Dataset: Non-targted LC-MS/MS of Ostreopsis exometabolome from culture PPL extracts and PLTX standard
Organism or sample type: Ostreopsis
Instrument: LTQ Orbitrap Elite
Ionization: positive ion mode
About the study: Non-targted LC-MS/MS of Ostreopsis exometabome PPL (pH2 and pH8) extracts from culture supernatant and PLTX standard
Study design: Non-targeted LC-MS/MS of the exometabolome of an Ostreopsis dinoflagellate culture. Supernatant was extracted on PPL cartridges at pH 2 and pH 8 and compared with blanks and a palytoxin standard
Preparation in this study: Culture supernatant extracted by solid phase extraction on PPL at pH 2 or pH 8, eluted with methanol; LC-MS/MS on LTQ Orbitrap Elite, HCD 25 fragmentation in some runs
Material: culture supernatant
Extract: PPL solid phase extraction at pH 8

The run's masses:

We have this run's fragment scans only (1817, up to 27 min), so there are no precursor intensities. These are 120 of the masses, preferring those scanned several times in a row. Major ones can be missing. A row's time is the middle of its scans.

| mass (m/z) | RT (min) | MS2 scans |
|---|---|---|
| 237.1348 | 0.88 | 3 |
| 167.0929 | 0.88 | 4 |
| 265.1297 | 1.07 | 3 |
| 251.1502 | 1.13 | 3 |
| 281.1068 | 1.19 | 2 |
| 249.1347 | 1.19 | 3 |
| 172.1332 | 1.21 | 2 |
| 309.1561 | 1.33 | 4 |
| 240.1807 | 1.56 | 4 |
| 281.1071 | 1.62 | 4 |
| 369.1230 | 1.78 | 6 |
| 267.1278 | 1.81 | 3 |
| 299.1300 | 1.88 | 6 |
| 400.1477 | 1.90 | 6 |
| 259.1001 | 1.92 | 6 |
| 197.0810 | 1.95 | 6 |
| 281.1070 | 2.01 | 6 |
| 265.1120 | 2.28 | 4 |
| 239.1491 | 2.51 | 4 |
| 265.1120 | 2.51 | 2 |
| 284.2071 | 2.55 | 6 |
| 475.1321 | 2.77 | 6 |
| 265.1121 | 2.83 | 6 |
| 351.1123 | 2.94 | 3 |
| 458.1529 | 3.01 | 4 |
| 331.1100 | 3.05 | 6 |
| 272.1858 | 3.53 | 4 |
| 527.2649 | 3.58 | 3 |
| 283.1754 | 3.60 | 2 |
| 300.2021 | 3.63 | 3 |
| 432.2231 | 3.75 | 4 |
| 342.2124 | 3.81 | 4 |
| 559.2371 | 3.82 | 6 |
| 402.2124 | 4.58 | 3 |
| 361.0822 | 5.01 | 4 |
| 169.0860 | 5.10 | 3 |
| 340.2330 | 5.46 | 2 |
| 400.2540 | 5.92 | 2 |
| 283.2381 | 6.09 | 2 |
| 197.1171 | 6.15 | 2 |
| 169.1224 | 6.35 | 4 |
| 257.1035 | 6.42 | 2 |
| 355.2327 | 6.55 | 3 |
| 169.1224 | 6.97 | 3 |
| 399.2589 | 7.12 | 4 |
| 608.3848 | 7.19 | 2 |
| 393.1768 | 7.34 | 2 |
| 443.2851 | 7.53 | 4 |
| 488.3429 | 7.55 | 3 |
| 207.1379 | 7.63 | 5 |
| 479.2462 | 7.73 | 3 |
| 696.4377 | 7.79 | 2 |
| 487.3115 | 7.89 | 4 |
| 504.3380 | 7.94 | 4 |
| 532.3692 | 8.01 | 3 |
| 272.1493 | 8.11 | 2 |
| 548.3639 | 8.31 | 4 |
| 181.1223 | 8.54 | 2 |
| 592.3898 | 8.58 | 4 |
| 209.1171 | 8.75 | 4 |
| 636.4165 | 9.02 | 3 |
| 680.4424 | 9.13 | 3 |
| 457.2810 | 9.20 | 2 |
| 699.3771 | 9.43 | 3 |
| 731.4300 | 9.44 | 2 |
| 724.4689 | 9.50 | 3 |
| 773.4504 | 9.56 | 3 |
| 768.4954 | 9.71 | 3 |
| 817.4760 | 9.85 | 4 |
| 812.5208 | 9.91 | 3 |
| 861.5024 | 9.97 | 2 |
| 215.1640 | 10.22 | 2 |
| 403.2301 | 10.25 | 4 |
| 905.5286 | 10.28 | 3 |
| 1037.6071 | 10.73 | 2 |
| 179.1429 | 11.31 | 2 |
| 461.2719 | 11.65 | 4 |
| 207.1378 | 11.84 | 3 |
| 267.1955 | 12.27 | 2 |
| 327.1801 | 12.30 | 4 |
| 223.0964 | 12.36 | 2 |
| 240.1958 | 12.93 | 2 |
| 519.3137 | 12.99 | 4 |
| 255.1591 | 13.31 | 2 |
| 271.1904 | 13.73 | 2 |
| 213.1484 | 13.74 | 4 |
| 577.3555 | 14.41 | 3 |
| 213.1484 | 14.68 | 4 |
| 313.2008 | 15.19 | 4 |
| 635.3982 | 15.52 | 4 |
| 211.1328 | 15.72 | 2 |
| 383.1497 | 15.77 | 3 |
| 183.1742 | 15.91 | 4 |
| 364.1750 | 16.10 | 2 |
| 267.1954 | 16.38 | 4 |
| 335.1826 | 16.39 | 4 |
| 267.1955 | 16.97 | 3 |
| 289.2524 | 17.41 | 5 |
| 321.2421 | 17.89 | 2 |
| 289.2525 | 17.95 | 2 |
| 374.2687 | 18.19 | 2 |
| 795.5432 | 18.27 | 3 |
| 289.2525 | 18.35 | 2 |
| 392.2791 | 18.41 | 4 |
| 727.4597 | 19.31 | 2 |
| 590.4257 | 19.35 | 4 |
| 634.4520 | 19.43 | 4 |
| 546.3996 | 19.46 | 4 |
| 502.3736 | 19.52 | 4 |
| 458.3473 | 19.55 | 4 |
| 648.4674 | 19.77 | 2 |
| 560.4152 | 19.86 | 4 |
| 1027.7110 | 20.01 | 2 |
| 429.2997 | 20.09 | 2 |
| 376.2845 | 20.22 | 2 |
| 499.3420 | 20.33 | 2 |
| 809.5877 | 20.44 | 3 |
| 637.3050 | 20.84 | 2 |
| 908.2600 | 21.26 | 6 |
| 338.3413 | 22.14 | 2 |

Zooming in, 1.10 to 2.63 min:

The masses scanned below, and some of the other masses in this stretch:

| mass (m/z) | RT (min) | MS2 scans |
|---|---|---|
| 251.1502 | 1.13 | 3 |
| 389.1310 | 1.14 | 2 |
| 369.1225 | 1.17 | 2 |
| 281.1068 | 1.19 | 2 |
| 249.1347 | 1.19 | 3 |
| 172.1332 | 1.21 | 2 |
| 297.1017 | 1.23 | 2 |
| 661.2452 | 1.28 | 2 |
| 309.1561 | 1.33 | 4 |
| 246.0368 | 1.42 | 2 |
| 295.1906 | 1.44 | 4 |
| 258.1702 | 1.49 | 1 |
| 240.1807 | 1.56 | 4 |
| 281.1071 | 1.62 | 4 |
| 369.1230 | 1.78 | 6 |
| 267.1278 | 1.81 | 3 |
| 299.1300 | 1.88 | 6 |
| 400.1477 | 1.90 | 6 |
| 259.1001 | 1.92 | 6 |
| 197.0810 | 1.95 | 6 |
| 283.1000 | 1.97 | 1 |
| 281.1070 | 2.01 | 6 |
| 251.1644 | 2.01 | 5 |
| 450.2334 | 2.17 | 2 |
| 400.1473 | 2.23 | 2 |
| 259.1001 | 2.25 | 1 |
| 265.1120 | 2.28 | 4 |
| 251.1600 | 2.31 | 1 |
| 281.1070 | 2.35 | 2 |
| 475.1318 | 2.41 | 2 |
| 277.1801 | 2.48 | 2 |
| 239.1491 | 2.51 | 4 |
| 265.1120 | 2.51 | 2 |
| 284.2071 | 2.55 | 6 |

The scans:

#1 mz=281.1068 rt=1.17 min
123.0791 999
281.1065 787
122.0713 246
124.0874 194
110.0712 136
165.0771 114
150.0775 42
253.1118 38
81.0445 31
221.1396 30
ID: Tentatively Cc1ncc(Cn2c(C)c(CCO)sc2=O)c(N)n1 (C12H16N4O2S, [M+H]+).
Ranked candidates for C12H16N4O2S [M+H]+:
Cc1ncc(Cn2c(C)c(CCO)sc2=O)c(N)n1 (0.64)
none of these (0.36)
Assigned peaks:
m/z 110.0712 C5H8N3+
m/z 122.0713 C6H8N3+
m/z 123.0791 C6H9N3+•
m/z 124.0874 C6H10N3+
m/z 165.0771 C7H9N4O+
m/z 281.1065 C12H17N4O2S+ (precursor)

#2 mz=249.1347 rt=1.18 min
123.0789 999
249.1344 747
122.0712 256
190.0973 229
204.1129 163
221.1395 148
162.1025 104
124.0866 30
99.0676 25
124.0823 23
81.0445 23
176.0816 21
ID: Ion formula probably C12H17N4O2+. A better scan would help confirm this.
Assigned peaks:
m/z 122.0712 C6H8N3+
m/z 123.0789 C6H9N3+•
m/z 162.1025 C9H12N3+
m/z 190.0973 C10H12N3O+
m/z 204.1129 C11H14N3O+
m/z 249.1344 C12H17N4O2+ (precursor)

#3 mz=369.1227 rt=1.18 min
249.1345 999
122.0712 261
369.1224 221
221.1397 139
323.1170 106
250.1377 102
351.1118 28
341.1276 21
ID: Neutral losses: CH2O2 to 323.1170. Tentative formulas, best first: C15H21N4O5S+, score 0.81. Top candidate: [M+H]+ of C15H20N4O5S. Assuming C15H21N4O5S+: peaks explained: 323.1170 C14H19N4O3S+, 249.1345 C12H17N4O2+, 221.1397 C11H17N4O+, 122.0712 C6H8N3+.

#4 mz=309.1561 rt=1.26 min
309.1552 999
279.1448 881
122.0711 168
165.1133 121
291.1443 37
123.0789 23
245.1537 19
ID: Ion formula probably C14H21N4O4+.
Assigned peaks:
m/z 122.0711 C6H8N3+
m/z 165.1133 C8H13N4+
m/z 279.1448 C13H19N4O3+
m/z 291.1443 C14H19N4O3+
m/z 309.1552 C14H21N4O4+ (precursor)

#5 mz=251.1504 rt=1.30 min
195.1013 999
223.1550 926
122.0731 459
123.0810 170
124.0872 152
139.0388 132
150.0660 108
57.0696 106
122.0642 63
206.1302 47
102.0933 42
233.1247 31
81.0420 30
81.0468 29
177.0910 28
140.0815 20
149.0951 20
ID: Neutral losses: CO to 223.1550. Fragments with one fitting formula: 124.0872 C6H10N3+, 57.0696 C4H9+.

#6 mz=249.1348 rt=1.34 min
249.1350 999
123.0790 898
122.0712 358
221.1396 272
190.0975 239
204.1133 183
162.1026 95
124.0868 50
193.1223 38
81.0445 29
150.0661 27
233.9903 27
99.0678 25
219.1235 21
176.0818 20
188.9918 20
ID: Neutral losses: CO to 221.1396, CH3NO to 204.1133. Tentative formulas, best first: C12H17N4O2+, score 0.84. Assuming C12H17N4O2+: fragments: 204.1133 C11H14N3O+, 190.0975 C10H12N3O+, 162.1026 C9H12N3+, 124.0868 C6H10N3+, 122.0712 C6H8N3+.

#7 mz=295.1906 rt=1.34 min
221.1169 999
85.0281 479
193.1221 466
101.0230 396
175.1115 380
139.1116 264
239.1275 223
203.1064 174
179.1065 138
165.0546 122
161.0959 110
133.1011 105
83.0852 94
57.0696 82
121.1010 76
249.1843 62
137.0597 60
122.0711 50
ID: Likely formula C17H26O4 ([M+H]+, ion C17H27O4+).
Assigned peaks:
m/z 57.0696 C4H9+
m/z 83.0852 C6H11+
m/z 85.0281 C4H5O2+
m/z 101.0230 C4H5O3+
m/z 121.1010 C9H13+
m/z 133.1011 C10H13+
m/z 137.0597 C8H9O2+
m/z 139.1116 C9H15O+
m/z 161.0959 C11H13O+
m/z 165.0546 C9H9O3+
m/z 175.1115 C12H15O+
m/z 179.1065 C11H15O2+
m/z 193.1221 C12H17O2+
m/z 221.1169 C13H17O3+
m/z 239.1275 C13H19O4+
m/z 249.1843 C16H25O2+

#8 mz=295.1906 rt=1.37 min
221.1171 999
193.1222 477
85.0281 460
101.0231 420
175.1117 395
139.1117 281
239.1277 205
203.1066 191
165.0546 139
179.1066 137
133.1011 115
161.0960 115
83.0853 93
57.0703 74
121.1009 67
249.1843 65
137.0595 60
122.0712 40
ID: Likely formula C17H26O4 ([M+H]+, ion C17H27O4+).
Assigned peaks:
m/z 57.0703 C4H9+
m/z 83.0853 C6H11+
m/z 85.0281 C4H5O2+
m/z 101.0231 C4H5O3+
m/z 121.1009 C9H13+
m/z 133.1011 C10H13+
m/z 137.0595 C8H9O2+
m/z 139.1117 C9H15O+
m/z 161.0960 C11H13O+
m/z 165.0546 C9H9O3+
m/z 175.1117 C12H15O+
m/z 179.1066 C11H15O2+
m/z 193.1222 C12H17O2+
m/z 221.1171 C13H17O3+
m/z 239.1277 C13H19O4+
m/z 249.1843 C16H25O2+

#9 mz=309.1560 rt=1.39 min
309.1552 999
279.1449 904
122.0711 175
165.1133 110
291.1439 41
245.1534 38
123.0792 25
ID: Ion formula probably C14H21N4O4+.
Assigned peaks:
m/z 122.0711 C6H8N3+
m/z 165.1133 C8H13N4+
m/z 279.1449 C13H19N4O3+
m/z 291.1439 C14H19N4O3+
m/z 309.1552 C14H21N4O4+ (precursor)

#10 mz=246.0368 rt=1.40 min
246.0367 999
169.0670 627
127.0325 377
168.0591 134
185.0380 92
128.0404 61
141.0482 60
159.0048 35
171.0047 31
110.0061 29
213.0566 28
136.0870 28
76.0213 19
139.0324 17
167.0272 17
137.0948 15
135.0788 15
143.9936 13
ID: Tentative formulas, best first: C8H12N3O2S2+, score 0.26.

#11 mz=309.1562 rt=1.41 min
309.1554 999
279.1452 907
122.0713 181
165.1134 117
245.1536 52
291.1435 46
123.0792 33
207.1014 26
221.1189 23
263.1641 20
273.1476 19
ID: Ion formula probably C14H21N4O4+.
Assigned peaks:
m/z 122.0713 C6H8N3+
m/z 165.1134 C8H13N4+
m/z 279.1452 C13H19N4O3+
m/z 309.1554 C14H21N4O4+ (precursor)

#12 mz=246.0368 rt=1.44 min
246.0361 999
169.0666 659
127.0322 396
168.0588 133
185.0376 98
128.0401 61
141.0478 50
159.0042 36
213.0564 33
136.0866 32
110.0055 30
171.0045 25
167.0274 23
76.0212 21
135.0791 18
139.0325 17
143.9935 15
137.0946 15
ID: Tentative formulas, best first: C8H12N3O2S2+, score 0.26.

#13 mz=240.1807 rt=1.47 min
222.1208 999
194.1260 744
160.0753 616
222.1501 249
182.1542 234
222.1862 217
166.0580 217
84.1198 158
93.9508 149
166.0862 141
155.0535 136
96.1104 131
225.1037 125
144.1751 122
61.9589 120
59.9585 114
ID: Ion formula C10H26NO5+; adduct and structure open. A better scan would help confirm this.

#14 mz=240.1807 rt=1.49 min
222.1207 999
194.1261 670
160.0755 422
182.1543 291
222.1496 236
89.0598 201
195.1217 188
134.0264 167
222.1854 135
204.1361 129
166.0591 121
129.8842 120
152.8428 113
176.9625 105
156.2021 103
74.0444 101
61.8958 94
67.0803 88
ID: Ion formula probably C10H26NO5+. A better scan would help confirm this.

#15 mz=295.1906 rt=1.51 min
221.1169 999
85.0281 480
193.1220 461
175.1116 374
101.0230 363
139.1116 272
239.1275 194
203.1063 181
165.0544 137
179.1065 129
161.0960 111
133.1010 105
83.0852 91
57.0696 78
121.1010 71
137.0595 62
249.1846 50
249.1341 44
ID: Likely formula C17H26O4 ([M+H]+, ion C17H27O4+).
Assigned peaks:
m/z 57.0696 C4H9+
m/z 83.0852 C6H11+
m/z 85.0281 C4H5O2+
m/z 101.0230 C4H5O3+
m/z 121.1010 C9H13+
m/z 133.1010 C10H13+
m/z 137.0595 C8H9O2+
m/z 139.1116 C9H15O+
m/z 161.0960 C11H13O+
m/z 165.0544 C9H9O3+
m/z 175.1116 C12H15O+
m/z 179.1065 C11H15O2+
m/z 193.1220 C12H17O2+
m/z 221.1169 C13H17O3+
m/z 239.1275 C13H19O4+
m/z 249.1846 C16H25O2+

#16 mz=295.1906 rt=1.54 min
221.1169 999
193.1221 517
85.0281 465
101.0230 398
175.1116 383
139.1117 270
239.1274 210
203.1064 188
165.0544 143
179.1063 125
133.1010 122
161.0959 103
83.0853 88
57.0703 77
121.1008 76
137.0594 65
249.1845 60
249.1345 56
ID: Likely formula C17H26O4 ([M+H]+, ion C17H27O4+).
Assigned peaks:
m/z 57.0703 C4H9+
m/z 83.0853 C6H11+
m/z 85.0281 C4H5O2+
m/z 101.0230 C4H5O3+
m/z 121.1008 C9H13+
m/z 133.1010 C10H13+
m/z 137.0594 C8H9O2+
m/z 139.1117 C9H15O+
m/z 161.0959 C11H13O+
m/z 165.0544 C9H9O3+
m/z 175.1116 C12H15O+
m/z 179.1063 C11H15O2+
m/z 193.1221 C12H17O2+
m/z 221.1169 C13H17O3+
m/z 239.1274 C13H19O4+
m/z 249.1845 C16H25O2+

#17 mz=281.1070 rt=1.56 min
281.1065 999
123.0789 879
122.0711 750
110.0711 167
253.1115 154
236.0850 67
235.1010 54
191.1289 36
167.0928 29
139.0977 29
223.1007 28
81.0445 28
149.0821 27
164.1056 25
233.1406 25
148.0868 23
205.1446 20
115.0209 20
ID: Neutral losses: CO to 253.1115. Fragments with one fitting formula: 122.0711 C6H8N3+, 110.0711 C5H8N3+. Tentative formulas, best first: C12H17N4O2S+, score 0.46.

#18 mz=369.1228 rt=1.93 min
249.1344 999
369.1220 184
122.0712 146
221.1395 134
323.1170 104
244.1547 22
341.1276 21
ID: Neutral losses: CH2O2 to 323.1170. Tentative formulas, best first: C15H21N4O5S+, score 0.77. Top candidate: [M+H]+ of C15H20N4O5S. Assuming C15H21N4O5S+: assigned ions: 323.1170 C14H19N4O3S+, 249.1344 C12H17N4O2+, 221.1395 C11H17N4O+, 122.0712 C6H8N3+.

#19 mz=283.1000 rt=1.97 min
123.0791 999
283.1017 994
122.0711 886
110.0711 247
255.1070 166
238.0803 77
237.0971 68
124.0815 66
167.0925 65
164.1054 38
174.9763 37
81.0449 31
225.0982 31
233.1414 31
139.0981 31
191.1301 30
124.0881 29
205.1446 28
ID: Fragments with one fitting formula: 167.0925 C7H11N4O+, 122.0711 C6H8N3+, 110.0711 C5H8N3+.

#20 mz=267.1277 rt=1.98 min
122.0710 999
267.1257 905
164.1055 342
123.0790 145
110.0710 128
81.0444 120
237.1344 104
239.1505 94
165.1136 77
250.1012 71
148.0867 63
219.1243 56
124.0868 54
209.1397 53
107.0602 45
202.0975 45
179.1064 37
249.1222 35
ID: Tentative formulas, best first: C12H19N4OS+, score 0.86. Top candidate: [M+H]+ of C12H18N4OS. Assuming C12H19N4OS+: peaks explained: 250.1012 C12H16N3OS+, 219.1243 C11H15N4O+, 209.1397 C10H17N4O+, 202.0975 C11H12N3O+, 165.1136 C8H13N4+, 148.0867 C8H10N3+, 124.0868 C6H10N3+, 122.0710 C6H8N3+, 110.0710 C5H8N3+, 107.0602 C6H7N2+, 81.0444 C4H5N2+.

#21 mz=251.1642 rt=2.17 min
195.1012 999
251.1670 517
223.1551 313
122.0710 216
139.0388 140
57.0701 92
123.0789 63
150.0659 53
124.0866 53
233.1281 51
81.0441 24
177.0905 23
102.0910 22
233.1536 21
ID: Neutral losses: C4H8 to 195.1012. Fragments with one fitting formula: 139.0388 C7H7O3+, 57.0701 C4H9+.

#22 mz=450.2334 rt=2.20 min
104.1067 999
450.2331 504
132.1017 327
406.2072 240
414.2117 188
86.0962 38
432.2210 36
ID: Formula only (level 4): ion C20H36NO10+; adduct uncertain.
Assigned peaks:
m/z 104.1067 C5H14NO+
m/z 132.1017 C6H14NO2+
m/z 406.2072 C18H32NO9+
m/z 414.2117 C20H32NO8+
m/z 450.2331 C20H36NO10+ (precursor)

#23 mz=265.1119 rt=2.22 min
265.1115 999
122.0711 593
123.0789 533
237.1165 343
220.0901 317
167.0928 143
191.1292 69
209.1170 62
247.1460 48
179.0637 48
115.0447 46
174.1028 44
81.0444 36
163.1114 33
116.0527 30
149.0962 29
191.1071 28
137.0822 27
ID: Ion formula C12H17N4OS+; adduct and structure open.
Assigned peaks:
m/z 81.0444 C4H5N2+
m/z 116.0527 C5H10NS+
m/z 122.0711 C6H8N3+
m/z 123.0789 C6H9N3+•
m/z 137.0822 C6H9N4+
m/z 149.0962 C10H13O+
m/z 167.0928 C7H11N4O+
m/z 174.1028 C10H12N3+
m/z 179.0637 C9H11N2S+
m/z 191.1292 C10H15N4+
m/z 220.0901 C11H14N3S+
m/z 237.1165 C11H17N4S+
m/z 265.1115 C12H17N4OS+ (precursor)

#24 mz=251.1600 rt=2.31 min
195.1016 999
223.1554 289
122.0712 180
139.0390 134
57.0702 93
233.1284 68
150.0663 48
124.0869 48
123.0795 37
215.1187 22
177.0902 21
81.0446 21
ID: Fragments with one fitting formula: 122.0712 C6H8N3+, 57.0702 C4H9+.

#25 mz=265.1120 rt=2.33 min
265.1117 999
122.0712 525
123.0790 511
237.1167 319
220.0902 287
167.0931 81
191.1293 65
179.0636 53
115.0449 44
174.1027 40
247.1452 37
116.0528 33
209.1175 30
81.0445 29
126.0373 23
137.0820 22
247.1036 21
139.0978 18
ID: Ion formula C12H17N4OS+; adduct and structure open.
Assigned peaks:
m/z 81.0445 C4H5N2+
m/z 116.0528 C5H10NS+
m/z 122.0712 C6H8N3+
m/z 123.0790 C6H9N3+•
m/z 126.0373 C6H8NS+
m/z 137.0820 C6H9N4+
m/z 167.0931 C7H11N4O+
m/z 174.1027 C10H12N3+
m/z 179.0636 C9H11N2S+
m/z 191.1293 C10H15N4+
m/z 220.0902 C11H14N3S+
m/z 237.1167 C11H17N4S+
m/z 265.1117 C12H17N4OS+ (precursor)

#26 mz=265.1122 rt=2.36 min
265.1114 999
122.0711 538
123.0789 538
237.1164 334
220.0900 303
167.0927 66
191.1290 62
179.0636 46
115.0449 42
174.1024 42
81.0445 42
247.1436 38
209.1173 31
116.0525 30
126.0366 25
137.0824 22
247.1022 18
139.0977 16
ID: Ion formula C12H17N4OS+; adduct and structure open.
Assigned peaks:
m/z 81.0445 C4H5N2+
m/z 116.0525 C5H10NS+
m/z 122.0711 C6H8N3+
m/z 123.0789 C6H9N3+•
m/z 126.0366 C6H8NS+
m/z 137.0824 C6H9N4+
m/z 167.0927 C7H11N4O+
m/z 174.1024 C10H12N3+
m/z 179.0636 C9H11N2S+
m/z 191.1290 C10H15N4+
m/z 220.0900 C11H14N3S+
m/z 237.1164 C11H17N4S+
m/z 265.1114 C12H17N4OS+ (precursor)

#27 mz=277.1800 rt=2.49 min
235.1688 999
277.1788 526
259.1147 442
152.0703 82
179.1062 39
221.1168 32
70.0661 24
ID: Ion formula C17H25O3+; adduct and structure open.
Ranked candidates for C17H24O3 [M+H]+:
(3,6-ditert-butyl-2-formylphenyl) acetate, CC(=O)Oc1c(C(C)(C)C)ccc(C(C)(C)C)c1C=O (0.09)
(2,6-ditert-butyl-4-formylphenyl) acetate, CC(=O)Oc1c(C(C)(C)C)cc(C=O)cc1C(C)(C)C (0.04)
CC(=O)OC=C1C=C(C(C)(C)C)C(=O)C(C(C)(C)C)=C1 (0.03)
none of these (0.84)
Assigned peaks:
m/z 235.1688 C15H23O2+
m/z 277.1788 C17H25O3+ (precursor)

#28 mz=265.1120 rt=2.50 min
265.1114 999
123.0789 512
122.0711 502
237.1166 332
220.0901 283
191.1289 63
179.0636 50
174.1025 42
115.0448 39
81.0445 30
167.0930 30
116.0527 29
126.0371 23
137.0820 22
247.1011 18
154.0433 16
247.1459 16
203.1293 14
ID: Ion formula C12H17N4OS+; adduct and structure open.
Assigned peaks:
m/z 81.0445 C4H5N2+
m/z 116.0527 C5H10NS+
m/z 122.0711 C6H8N3+
m/z 123.0789 C6H9N3+•
m/z 126.0371 C6H8NS+
m/z 137.0820 C6H9N4+
m/z 167.0930 C7H11N4O+
m/z 174.1025 C10H12N3+
m/z 179.0636 C9H11N2S+
m/z 191.1289 C10H15N4+
m/z 220.0901 C11H14N3S+
m/z 237.1166 C11H17N4S+
m/z 265.1114 C12H17N4OS+ (precursor)

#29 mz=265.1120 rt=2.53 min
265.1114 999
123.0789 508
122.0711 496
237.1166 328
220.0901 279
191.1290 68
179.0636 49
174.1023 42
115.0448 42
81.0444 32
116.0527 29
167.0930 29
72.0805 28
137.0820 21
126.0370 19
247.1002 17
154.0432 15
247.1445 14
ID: Ion formula C12H17N4OS+; adduct and structure open.
Assigned peaks:
m/z 72.0805 C4H10N+
m/z 81.0444 C4H5N2+
m/z 116.0527 C5H10NS+
m/z 122.0711 C6H8N3+
m/z 123.0789 C6H9N3+•
m/z 137.0820 C6H9N4+
m/z 167.0930 C7H11N4O+
m/z 174.1023 C10H12N3+
m/z 179.0636 C9H11N2S+
m/z 191.1290 C10H15N4+
m/z 220.0901 C11H14N3S+
m/z 237.1166 C11H17N4S+
m/z 265.1114 C12H17N4OS+ (precursor)

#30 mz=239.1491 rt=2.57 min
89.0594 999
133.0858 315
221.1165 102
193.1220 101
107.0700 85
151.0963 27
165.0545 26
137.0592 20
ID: Ion formula C10H23O6+; adduct and structure open. Class: Organooxygen compounds. May be an in-source fragment.
Assigned peaks:
m/z 89.0594 C4H9O2+
m/z 107.0700 C4H11O3+
m/z 133.0858 C6H13O3+

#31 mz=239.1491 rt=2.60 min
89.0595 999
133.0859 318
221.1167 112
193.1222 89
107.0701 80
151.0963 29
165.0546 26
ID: Ion formula C10H23O6+; adduct and structure open. Class: Organooxygen compounds. May be an in-source fragment.
Assigned peaks:
m/z 89.0595 C4H9O2+
m/z 107.0701 C4H11O3+
m/z 133.0859 C6H13O3+

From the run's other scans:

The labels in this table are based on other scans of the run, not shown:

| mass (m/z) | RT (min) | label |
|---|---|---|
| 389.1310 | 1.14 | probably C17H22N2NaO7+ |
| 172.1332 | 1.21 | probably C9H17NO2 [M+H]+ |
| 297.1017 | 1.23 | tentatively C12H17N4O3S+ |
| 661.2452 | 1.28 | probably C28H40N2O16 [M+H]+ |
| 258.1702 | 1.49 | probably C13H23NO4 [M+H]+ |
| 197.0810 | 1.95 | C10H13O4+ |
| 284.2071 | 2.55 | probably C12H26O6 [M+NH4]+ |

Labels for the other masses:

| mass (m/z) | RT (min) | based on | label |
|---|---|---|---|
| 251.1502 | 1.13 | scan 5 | unlabelled |
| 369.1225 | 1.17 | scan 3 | unlabelled |
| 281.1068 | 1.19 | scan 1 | tentatively Cc1ncc(Cn2c(C)c(CCO)sc2=O)c(N)n1, C12H16N4O2S [M+H]+ |
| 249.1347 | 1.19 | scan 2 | tentatively C12H17N4O2+ |
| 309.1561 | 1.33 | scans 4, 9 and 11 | tentatively C14H21N4O4+ |
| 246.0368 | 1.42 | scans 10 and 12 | unlabelled |
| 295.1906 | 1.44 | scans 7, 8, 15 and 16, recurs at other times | probably C17H26O4 [M+H]+ (perhaps background, or a peak's tail) |
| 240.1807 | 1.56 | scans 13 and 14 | probably C10H26NO5+ |
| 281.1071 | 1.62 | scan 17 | unlabelled |
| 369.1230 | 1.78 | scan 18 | unlabelled |
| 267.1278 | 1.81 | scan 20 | unlabelled |
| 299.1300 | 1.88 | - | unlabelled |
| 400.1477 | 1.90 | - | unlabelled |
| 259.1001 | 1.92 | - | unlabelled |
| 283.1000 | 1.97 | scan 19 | unlabelled |
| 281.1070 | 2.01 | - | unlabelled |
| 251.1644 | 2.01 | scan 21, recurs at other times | unlabelled (perhaps background, or a peak's tail) |
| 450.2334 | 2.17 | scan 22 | C20H36NO10+ |
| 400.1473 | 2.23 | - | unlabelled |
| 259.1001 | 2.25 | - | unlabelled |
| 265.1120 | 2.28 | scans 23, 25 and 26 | C12H17N4OS+ |
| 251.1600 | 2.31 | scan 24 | unlabelled |
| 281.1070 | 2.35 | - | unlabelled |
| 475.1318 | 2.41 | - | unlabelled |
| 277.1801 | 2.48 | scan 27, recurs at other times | C17H25O3+ (perhaps background, or a peak's tail) |
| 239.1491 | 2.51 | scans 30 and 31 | C10H23O6+ |
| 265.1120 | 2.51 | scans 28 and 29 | C12H17N4OS+ |